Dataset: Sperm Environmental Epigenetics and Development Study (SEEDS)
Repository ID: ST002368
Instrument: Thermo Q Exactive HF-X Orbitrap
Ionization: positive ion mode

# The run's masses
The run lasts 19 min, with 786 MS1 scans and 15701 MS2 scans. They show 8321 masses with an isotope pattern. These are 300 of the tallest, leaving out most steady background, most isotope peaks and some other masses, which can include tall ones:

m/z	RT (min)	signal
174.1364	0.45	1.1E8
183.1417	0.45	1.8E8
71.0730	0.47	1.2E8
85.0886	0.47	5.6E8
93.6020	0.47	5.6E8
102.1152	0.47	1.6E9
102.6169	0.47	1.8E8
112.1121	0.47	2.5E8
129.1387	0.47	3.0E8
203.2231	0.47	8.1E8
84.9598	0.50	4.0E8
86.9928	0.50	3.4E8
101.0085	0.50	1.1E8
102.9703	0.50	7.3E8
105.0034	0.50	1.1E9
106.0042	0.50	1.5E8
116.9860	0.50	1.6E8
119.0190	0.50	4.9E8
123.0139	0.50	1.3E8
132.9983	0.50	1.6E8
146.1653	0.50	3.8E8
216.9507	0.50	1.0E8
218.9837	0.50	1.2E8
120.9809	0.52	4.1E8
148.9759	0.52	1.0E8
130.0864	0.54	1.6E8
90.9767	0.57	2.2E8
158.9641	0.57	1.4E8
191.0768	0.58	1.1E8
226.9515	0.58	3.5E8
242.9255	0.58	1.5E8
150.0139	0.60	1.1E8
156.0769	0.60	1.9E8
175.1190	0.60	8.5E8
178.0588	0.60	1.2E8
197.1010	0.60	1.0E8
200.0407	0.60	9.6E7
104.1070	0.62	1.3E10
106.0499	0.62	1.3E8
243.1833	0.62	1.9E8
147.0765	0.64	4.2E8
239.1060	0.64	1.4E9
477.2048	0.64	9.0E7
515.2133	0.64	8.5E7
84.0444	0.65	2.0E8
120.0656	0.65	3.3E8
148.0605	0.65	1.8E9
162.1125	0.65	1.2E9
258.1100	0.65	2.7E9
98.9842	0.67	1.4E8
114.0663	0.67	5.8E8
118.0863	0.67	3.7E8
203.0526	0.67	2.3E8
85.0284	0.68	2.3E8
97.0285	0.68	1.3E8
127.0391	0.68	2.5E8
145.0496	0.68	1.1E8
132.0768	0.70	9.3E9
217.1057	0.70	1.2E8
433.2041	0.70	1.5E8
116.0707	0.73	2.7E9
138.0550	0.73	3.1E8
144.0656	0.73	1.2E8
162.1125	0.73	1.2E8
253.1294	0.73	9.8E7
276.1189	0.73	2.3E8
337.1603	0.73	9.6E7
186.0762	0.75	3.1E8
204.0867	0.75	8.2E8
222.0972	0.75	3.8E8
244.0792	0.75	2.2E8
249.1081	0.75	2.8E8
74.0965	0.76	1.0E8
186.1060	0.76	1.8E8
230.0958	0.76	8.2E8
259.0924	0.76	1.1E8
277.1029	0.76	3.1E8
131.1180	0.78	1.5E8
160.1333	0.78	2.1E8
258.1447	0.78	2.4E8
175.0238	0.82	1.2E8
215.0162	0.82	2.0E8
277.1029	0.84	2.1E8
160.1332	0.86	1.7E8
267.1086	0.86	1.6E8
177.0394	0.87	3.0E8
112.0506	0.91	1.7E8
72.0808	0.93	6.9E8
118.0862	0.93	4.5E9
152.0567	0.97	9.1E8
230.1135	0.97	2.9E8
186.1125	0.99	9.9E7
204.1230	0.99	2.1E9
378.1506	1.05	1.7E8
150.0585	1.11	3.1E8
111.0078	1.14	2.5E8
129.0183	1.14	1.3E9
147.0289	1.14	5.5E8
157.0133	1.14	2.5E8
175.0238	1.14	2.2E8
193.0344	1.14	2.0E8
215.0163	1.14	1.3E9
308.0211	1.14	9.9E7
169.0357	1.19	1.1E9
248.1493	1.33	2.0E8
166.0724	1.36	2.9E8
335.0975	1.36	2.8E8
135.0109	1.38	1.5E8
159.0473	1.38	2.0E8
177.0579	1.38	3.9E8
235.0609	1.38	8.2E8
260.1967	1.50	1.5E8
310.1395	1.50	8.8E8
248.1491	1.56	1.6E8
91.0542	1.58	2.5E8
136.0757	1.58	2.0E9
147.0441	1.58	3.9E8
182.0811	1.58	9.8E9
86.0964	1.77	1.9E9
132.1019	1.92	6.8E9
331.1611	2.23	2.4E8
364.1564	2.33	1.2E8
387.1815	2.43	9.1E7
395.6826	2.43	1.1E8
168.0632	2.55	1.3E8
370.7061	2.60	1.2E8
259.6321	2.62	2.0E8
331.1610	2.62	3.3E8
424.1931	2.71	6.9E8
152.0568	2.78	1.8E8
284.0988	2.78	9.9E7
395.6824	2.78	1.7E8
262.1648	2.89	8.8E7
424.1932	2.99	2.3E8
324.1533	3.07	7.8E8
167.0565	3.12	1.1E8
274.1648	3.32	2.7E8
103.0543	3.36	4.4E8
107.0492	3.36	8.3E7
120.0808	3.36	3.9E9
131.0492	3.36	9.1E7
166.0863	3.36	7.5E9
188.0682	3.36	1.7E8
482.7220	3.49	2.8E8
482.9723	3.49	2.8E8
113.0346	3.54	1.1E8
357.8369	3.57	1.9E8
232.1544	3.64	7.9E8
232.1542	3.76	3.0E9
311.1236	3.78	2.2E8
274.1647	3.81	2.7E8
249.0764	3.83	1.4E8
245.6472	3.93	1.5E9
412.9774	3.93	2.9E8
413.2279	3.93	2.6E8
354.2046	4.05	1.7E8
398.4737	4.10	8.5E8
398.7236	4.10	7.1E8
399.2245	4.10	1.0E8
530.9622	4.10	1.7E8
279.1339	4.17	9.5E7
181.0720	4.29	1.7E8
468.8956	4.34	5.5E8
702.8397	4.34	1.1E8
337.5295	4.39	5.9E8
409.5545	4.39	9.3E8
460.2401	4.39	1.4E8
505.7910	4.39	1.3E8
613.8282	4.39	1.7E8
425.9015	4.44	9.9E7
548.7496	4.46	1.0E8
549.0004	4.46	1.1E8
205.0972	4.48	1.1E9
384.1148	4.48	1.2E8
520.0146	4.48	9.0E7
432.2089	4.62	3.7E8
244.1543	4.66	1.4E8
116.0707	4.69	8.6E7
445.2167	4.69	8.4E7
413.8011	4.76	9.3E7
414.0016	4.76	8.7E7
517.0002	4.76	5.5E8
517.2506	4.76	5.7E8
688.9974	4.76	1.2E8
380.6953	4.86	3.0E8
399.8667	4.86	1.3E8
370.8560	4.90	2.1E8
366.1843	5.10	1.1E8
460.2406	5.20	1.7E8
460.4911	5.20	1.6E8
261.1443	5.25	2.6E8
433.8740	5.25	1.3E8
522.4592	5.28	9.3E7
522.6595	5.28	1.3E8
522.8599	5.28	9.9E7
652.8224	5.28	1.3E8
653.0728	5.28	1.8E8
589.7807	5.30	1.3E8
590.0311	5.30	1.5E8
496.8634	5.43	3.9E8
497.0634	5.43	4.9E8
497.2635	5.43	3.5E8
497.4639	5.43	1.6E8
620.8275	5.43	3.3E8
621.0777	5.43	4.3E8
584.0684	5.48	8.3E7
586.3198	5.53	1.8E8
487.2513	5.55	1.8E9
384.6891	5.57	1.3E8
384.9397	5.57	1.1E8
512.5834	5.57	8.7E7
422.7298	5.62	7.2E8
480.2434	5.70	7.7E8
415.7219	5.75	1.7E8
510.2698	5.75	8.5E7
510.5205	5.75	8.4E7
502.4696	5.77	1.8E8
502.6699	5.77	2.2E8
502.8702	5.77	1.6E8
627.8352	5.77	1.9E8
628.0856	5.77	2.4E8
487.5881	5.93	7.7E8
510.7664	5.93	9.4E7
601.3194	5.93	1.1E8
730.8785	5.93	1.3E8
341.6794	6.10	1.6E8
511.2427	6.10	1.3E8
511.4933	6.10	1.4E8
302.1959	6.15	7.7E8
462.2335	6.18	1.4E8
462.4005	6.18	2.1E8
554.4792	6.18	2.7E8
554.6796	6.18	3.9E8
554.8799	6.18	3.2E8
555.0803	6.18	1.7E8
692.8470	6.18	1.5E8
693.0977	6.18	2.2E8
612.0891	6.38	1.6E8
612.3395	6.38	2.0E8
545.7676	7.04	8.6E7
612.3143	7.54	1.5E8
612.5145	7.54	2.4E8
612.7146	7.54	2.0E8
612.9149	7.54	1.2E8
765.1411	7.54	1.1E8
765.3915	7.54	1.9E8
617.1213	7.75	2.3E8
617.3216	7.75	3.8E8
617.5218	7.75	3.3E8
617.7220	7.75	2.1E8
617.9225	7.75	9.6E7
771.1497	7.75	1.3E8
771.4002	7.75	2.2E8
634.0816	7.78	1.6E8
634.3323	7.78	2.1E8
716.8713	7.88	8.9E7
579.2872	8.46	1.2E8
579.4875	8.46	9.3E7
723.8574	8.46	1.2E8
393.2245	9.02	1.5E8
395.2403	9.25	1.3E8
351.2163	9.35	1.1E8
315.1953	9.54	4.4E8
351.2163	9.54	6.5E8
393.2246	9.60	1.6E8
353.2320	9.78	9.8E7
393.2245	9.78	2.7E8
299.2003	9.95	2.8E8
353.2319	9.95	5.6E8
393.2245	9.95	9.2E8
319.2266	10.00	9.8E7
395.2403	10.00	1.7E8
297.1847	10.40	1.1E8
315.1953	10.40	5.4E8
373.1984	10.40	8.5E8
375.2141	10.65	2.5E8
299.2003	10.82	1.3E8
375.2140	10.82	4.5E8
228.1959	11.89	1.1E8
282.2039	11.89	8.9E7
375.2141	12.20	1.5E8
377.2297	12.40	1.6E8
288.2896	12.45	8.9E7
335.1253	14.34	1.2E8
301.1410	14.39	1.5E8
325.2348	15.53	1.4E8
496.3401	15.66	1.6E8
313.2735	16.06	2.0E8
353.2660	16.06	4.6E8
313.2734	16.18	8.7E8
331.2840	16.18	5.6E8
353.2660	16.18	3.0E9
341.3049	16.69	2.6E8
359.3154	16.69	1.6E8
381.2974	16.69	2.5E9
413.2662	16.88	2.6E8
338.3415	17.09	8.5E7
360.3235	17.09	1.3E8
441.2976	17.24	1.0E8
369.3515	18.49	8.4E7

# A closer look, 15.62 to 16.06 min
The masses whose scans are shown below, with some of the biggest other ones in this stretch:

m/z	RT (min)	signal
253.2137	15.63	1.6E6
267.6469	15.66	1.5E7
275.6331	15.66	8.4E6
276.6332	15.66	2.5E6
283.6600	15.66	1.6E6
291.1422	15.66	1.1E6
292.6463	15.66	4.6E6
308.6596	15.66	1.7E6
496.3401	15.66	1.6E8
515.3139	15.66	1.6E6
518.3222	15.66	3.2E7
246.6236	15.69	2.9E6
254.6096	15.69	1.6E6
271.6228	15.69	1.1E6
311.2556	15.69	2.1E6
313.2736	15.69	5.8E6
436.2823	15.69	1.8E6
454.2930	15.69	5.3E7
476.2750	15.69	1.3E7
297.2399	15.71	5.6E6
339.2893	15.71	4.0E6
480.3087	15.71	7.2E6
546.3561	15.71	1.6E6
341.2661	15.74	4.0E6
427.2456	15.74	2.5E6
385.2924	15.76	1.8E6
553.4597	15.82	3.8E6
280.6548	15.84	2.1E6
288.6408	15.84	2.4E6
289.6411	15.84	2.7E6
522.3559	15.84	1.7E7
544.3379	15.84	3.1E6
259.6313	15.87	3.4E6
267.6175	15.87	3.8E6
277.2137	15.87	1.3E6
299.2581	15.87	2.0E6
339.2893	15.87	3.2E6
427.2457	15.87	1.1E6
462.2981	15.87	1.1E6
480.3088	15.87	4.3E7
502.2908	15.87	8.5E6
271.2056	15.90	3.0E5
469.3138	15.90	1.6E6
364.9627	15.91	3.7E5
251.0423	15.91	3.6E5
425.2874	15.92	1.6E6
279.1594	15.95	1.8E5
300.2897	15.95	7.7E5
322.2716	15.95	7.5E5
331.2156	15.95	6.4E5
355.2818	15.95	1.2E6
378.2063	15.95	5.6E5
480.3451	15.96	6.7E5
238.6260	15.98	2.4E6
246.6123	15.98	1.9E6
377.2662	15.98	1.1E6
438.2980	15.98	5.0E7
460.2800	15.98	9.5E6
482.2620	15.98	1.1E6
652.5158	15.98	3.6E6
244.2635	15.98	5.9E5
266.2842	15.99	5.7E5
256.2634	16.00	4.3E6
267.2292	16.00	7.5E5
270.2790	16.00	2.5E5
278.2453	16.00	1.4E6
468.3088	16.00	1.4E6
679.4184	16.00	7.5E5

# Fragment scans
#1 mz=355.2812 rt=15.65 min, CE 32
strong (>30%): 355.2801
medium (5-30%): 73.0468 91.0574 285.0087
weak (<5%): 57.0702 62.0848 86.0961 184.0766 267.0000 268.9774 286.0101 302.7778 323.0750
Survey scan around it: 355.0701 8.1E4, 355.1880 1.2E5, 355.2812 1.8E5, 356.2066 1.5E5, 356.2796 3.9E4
Reads as siloxane background ion. Confidence 0.95. The spectrum may be mixed.

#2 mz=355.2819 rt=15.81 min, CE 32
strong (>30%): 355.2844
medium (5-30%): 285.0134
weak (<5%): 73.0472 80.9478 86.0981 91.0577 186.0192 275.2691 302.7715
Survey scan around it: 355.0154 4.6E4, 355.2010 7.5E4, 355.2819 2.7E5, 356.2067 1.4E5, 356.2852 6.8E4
Reads as siloxane background ion. This scan alone may not settle the call. Confidence 0.93.

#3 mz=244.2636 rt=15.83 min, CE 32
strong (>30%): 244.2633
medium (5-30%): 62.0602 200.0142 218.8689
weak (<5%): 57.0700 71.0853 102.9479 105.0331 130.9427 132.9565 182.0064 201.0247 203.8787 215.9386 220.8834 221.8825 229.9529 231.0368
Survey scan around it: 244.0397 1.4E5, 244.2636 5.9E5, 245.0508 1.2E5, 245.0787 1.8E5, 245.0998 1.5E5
C15H34NO+; most likely C15H33NO as [M+H]+. No structure assigned.

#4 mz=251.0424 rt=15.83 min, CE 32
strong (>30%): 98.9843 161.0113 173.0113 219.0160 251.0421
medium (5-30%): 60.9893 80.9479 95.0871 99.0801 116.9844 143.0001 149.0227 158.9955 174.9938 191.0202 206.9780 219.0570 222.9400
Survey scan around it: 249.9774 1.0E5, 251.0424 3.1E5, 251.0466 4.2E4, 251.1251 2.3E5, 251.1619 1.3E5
Reads as metal adduct ion. Confidence 0.53. The spectrum may be mixed.

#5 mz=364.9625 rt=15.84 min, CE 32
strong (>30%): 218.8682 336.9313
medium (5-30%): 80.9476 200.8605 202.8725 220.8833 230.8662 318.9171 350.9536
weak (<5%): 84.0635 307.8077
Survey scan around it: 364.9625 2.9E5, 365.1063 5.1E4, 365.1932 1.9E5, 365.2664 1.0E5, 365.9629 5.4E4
Reads as inorganic or metal-containing ion. Confidence 0.80. The spectrum may be mixed.

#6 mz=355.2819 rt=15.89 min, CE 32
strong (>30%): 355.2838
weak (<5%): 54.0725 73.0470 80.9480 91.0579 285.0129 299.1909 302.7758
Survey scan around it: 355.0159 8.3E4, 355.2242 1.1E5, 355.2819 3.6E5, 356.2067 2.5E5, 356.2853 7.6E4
Reads as siloxane background ion. Confidence 0.95.

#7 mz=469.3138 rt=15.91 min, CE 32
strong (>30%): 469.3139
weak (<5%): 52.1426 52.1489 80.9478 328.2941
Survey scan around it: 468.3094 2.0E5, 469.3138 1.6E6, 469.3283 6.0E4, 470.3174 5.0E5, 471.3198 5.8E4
Best ion formula, uncertain: C22H47NO7P+. What was isolated is the M+1 isotope of that ion.

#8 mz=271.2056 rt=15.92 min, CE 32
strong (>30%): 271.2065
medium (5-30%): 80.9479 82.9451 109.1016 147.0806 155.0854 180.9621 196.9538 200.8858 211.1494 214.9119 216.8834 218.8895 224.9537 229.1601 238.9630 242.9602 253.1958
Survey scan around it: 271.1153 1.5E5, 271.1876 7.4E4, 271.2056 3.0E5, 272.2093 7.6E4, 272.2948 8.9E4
Best ion formula, uncertain: C19H27O+. The call may need more than this one scan.

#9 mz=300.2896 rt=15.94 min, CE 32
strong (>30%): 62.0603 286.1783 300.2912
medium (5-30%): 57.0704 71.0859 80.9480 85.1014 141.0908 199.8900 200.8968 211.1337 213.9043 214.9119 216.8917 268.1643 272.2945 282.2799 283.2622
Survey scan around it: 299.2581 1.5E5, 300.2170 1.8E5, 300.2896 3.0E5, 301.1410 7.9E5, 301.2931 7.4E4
NAE 16:0, C18H37NO2, [M+H]+; N-acylethanolamine by its class-specific fragments. Branching and the place of the chain on the backbone are not determined.
Peak assignments: 57.0704 C4H9+; 62.0603 C2H8NO+; 71.0859 C5H11+; 85.1014 C6H13+; 141.0908 C8H13O2+; 272.2945 C17H38NO+ loss of CO; 282.2799 C18H36NO+ loss of H2O; 300.2912 C18H38NO2+ (precursor)

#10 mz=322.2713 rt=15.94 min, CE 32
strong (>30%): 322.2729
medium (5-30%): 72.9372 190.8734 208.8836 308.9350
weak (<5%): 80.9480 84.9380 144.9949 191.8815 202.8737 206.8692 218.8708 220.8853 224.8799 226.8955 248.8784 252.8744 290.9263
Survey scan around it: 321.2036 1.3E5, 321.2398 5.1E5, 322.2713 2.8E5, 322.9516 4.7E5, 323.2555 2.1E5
Comes out with scan 9, and together they fit one molecule, C18H37NO2, as [M+H]+ there and [M+Na]+ here. So this ion is probably C18H37NNaO2+.

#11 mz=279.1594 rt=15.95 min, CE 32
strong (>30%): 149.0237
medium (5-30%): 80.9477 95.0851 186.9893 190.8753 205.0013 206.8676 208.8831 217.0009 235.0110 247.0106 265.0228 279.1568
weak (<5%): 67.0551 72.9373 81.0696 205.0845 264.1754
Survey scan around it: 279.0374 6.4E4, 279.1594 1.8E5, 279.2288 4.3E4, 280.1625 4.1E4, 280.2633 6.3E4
Composition C16H23O4+; not identified further. Confidence 0.98. Likely class: Benzene and substituted derivatives.
Peak assignments: 67.0551 C5H7+; 81.0696 C6H9+ loss of C10H14O4; 95.0851 C7H11+ loss of C9H12O4; 149.0237 C8H5O3+ loss of C8H18O; 279.1568 C16H23O4+ (precursor)
Candidates for C16H22O4 [M+H]+, with the chance of each: 0.39 Dibutyl phthalate, CCCCOC(=O)c1ccccc1C(=O)OCCCC; 0.03 Diisobutyl phthalate, CC(C)COC(=O)c1ccccc1C(=O)OCC(C)C; 0.58 not listed

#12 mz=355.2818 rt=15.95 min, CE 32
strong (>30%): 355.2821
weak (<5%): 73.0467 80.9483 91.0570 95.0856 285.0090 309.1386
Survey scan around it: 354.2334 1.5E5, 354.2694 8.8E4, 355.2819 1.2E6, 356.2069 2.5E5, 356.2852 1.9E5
Reads as siloxane background ion. This scan alone may not settle the call. Confidence 0.93.

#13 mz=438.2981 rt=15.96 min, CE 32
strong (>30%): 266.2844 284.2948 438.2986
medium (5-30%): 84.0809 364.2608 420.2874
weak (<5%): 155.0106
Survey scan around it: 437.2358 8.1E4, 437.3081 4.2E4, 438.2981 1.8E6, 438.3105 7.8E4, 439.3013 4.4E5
LPE O-16:1, C21H44NO6P, [M+H]+ (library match). Double-bond position and branching are not determined. (ether lysophosphatidylethanolamine).
Peak assignments: 84.0809 C5H10N+; 155.0106 C3H8O5P+; 266.2844 C18H36N+ loss of C3H9O6P; 284.2948 C18H38NO+ loss of C3H7O5P; 364.2608 C18H39NO4P+ loss of C3H6O2; 420.2874 C21H43NO5P+ loss of H2O; 438.2986 C21H45NO6P+ (precursor)

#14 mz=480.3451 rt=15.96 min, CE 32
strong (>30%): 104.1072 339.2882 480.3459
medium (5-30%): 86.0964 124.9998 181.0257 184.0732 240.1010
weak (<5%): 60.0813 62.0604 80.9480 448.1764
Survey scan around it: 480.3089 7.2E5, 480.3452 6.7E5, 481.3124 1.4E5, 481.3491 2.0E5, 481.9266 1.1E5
C24H51NO6P+; most likely C24H50NO6P as [M+H]+. No structure assigned. Confidence 0.94. Likely class: Glycerophospholipids.
Peak assignments: 60.0813 C3H10N+; 62.0604 C2H8NO+; 86.0964 C5H12N+; 104.1072 C5H14NO+; 124.9998 C2H6O4P+; 181.0257 C5H10O5P+; 184.0732 C5H15NO4P+; 480.3459 C24H51NO6P+ (precursor)

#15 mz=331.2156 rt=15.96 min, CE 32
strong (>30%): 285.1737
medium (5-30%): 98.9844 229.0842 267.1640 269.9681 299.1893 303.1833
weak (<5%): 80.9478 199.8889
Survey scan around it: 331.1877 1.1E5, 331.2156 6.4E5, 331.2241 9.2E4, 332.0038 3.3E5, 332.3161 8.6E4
Precursor loses C2H4 to 303.1833, C2H6O to 285.1737. Formula: undetermined. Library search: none.

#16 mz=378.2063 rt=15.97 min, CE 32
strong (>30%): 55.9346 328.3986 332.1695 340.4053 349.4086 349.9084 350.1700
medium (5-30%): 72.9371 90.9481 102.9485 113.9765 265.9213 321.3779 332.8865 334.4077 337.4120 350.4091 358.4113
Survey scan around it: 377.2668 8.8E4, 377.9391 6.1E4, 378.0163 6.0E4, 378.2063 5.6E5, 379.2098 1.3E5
Reads as iron adduct ion (FeC17H38O5+). This scan alone may not settle the call. Confidence 0.70.

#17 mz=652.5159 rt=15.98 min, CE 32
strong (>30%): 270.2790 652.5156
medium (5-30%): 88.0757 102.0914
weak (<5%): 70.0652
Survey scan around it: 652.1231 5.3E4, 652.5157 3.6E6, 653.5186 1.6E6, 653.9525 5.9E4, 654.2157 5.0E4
Ranked ion formulas (unconfirmed): C38H70NO7+ 0.76. The first would be C38H69NO7 as [M+H]+. If C38H70NO7+: assigned ions: 270.2790 C17H36NO+, 102.0914 C5H12NO+, 88.0757 C4H10NO+, 70.0652 C4H8N+. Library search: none.

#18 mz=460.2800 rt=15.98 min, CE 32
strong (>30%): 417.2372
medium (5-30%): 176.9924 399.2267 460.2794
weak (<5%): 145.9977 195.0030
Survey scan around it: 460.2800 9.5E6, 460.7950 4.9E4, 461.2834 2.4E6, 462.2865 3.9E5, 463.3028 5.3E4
Elutes with scan 13, and the two masses fit one molecule, C21H44NO6P, as [M+H]+ there and [M+Na]+ here. A weak lead: LPE O-16:1, C21H44NO6P, [M+Na]+. Confidence 0.54.
Peak assignments: 145.9977 C2H6NNaO3P+; 176.9924 C3H7NaO5P+; 195.0030 C3H9NaO6P+; 399.2267 C19H37NaO5P+ loss of C2H7NO; 417.2372 C19H39NaO6P+ loss of C2H5N; 460.2794 C21H44NNaO6P+ (precursor)

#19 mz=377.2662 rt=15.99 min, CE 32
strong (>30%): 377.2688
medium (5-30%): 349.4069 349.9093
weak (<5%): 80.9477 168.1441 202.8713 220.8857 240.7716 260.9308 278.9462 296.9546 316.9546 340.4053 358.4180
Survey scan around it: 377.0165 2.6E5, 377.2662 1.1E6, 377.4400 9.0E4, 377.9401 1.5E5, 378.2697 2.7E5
Composition C21H38NaO4+; not identified further. Another ion of the same compound would help confirm this.

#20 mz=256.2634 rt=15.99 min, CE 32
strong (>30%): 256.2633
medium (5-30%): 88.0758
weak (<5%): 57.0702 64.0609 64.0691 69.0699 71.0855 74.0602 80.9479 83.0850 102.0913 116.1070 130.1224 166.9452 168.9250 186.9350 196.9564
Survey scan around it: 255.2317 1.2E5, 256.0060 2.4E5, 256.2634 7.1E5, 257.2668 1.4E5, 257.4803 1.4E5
Likely Palmitamide, CCCCCCCCCCCCCCCC(N)=O or a close isomer (C16H33NO, [M+H]+). Confidence 0.84. Likely class: Fatty Acyls.
Peak assignments: 57.0702 C4H9+ loss of C12H25NO; 69.0699 C5H9+ loss of C11H25NO; 71.0855 C5H11+ loss of C11H23NO; 74.0602 C3H8NO+ loss of C13H26; 83.0850 C6H11+ loss of C10H23NO; 88.0758 C4H10NO+ loss of C12H24; 102.0913 C5H12NO+ loss of C11H22; 116.1070 C6H14NO+ loss of C10H20; 130.1224 C7H16NO+ loss of C9H18; 256.2633 C16H34NO+ (precursor)

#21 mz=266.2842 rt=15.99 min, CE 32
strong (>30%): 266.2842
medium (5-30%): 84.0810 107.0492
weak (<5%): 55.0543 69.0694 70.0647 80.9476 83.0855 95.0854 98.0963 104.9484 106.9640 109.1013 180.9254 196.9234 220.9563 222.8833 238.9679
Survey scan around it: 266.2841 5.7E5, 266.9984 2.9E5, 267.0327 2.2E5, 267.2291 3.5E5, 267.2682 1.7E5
Best ion formula, uncertain: C18H36N+. May be an in-source fragment.

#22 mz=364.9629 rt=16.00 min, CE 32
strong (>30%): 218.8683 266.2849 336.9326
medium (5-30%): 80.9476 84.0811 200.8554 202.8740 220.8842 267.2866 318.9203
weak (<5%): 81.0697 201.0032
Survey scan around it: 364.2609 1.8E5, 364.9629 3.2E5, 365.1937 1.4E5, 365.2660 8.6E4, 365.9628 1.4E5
Reads as inorganic or metal-containing ion. Confidence 0.80. The spectrum may be mixed.

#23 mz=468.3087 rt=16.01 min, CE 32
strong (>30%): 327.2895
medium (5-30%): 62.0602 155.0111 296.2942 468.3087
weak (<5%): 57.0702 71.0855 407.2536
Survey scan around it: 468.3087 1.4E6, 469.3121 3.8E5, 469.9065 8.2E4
Lipid: LPE 17:0 (C22H46NO7P, [M+H]+). Branching and the place of the chain on the backbone are not determined.
Peak assignments: 57.0702 C4H9+; 62.0602 C2H8NO+; 71.0855 C5H11+; 155.0111 C3H8O5P+; 296.2942 C19H38NO+ loss of C3H9O6P; 327.2895 C20H39O3+ loss of C2H8NO4P; 468.3087 C22H47NO7P+ (precursor)

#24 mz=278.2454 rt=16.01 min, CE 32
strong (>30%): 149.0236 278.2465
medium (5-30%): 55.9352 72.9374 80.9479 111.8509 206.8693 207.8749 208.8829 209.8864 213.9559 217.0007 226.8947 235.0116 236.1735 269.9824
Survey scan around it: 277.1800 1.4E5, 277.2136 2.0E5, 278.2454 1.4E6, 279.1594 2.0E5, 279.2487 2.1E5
Comes out with scan 20, and the two masses fit one molecule, C16H33NO, as [M+H]+ there and [M+Na]+ here. So this ion is probably C16H33NNaO+.

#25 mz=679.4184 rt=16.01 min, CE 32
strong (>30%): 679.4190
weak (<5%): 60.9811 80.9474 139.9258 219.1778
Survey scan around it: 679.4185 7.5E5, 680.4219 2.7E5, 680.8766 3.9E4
Best ion formula, uncertain: C39H60NaO8+. This scan alone may not settle the call.

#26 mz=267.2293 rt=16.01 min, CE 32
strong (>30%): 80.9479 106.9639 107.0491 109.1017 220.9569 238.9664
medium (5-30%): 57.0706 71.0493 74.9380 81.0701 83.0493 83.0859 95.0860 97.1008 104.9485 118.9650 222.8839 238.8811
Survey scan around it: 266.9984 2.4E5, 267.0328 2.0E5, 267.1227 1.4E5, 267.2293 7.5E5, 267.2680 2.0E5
Formula: undetermined. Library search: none. The spectrum may be mixed.

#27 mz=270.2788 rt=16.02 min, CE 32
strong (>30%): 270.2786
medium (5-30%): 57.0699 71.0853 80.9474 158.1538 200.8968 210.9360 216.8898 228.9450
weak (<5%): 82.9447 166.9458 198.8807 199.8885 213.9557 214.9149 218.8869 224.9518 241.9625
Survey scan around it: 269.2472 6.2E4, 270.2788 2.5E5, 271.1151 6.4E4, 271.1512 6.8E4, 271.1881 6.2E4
Best ion formula, uncertain: C17H36NO+.

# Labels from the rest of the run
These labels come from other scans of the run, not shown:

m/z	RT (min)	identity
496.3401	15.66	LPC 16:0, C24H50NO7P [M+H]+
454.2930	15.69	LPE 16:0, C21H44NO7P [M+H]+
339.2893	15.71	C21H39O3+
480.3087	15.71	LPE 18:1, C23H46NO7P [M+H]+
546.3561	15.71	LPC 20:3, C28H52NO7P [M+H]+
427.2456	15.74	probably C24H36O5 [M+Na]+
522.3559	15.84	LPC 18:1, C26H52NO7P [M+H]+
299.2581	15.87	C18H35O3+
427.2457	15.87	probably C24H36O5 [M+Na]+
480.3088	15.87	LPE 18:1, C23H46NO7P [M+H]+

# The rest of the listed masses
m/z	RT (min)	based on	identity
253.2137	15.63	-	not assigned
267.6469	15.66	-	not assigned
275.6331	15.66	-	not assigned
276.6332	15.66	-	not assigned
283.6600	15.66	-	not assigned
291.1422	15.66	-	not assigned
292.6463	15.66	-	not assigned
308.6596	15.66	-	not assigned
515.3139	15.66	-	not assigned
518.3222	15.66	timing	probably [M+Na]+ of the molecule that gives 496.3401 (LPC 16:0)
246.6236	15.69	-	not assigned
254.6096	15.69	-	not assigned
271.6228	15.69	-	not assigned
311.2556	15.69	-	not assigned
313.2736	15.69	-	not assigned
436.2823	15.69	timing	probably [M+H-H2O]+ of the molecule that gives 454.2930 (LPE 16:0)
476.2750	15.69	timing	probably [M+Na]+ of the molecule that gives 454.2930 (LPE 16:0)
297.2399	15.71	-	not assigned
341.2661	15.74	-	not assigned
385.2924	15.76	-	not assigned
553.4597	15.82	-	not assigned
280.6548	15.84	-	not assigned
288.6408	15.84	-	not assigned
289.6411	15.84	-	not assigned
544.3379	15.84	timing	probably [M+Na]+ of the molecule that gives 522.3559 (LPC 18:1)
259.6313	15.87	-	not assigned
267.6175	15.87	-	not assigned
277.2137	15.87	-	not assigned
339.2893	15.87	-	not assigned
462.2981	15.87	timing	probably [M+H-H2O]+ of the molecule that gives 480.3088 (LPE 18:1)
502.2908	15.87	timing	probably [M+Na]+ of the molecule that gives 480.3088 (LPE 18:1)
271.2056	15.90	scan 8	tentatively C19H27O+
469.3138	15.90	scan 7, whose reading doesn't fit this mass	not assigned
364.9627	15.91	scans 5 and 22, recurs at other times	probably an inorganic or metal-containing ion (perhaps background, or a peak's tail)
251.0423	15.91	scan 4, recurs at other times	probably a metal adduct ion (perhaps background, or a peak's tail)
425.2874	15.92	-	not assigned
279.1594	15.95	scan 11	C16H23O4+
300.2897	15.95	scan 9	NAE 16:0, C18H37NO2 [M+H]+
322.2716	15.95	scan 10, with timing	probably [M+Na]+ of the molecule that gives 300.2897 (NAE 16:0)
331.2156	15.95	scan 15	not assigned
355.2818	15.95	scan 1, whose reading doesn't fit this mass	not assigned
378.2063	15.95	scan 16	probably an iron adduct ion
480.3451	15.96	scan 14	probably C24H50NO6P [M+H]+
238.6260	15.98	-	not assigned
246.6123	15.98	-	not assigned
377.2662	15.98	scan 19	probably C21H38NaO4+
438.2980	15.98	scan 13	putatively LPE O-16:1, C21H44NO6P [M+H]+
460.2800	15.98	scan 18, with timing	probably [M+Na]+ of the molecule that gives 438.2980 (putatively LPE O-16:1)
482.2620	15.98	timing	probably [M+2Na-H]+ of the molecule that gives 438.2980 (putatively LPE O-16:1)
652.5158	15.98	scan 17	not assigned
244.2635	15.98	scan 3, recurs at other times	probably C15H33NO [M+H]+ (perhaps background, or a peak's tail)
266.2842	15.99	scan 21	tentatively C18H36N+
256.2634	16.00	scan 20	likely Palmitamide or an isomer, C16H33NO [M+H]+, usually a lab contaminant
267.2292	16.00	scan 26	not assigned
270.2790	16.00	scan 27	tentatively C17H36NO+
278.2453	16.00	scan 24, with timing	probably [M+Na]+ of the molecule that gives 256.2634 (likely Palmitamide or an isomer), usually a lab contaminant
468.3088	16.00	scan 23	LPE 17:0, C22H46NO7P [M+H]+
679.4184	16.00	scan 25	tentatively C39H60NaO8+

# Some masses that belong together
- At 15.66 min, 2 masses probably come from one molecule, LPC 16:0 (C24H50NO7P): 496.3401 [M+H]+ and 518.3222 [M+Na]+.
- At 15.69 min, 3 masses probably come from one molecule, LPE 16:0 (C21H44NO7P): 454.2930 [M+H]+, 476.2750 [M+Na]+ and 436.2823 [M+H-H2O]+.
- At 15.84 min, 2 masses probably come from one molecule, LPC 18:1 (C26H52NO7P): 522.3559 [M+H]+ and 544.3379 [M+Na]+.
- At 15.87 min, 3 masses probably come from one molecule, LPE 18:1 (C23H46NO7P): 480.3088 [M+H]+, 502.2908 [M+Na]+ and 462.2981 [M+H-H2O]+.
- At 15.95 min, 2 masses probably come from one molecule, NAE 16:0 (C18H37NO2): 300.2897 [M+H]+ and 322.2716 [M+Na]+.
- At 15.98 min, 3 masses probably come from one molecule, putatively LPE O-16:1 (C21H44NO6P): 438.2980 [M+H]+, 460.2800 [M+Na]+ and 482.2620 [M+2Na-H]+.
- At 16.00 min, 2 masses probably come from one molecule, likely Palmitamide or an isomer (C16H33NO), usually a lab contaminant: 256.2634 [M+H]+ and 278.2453 [M+Na]+.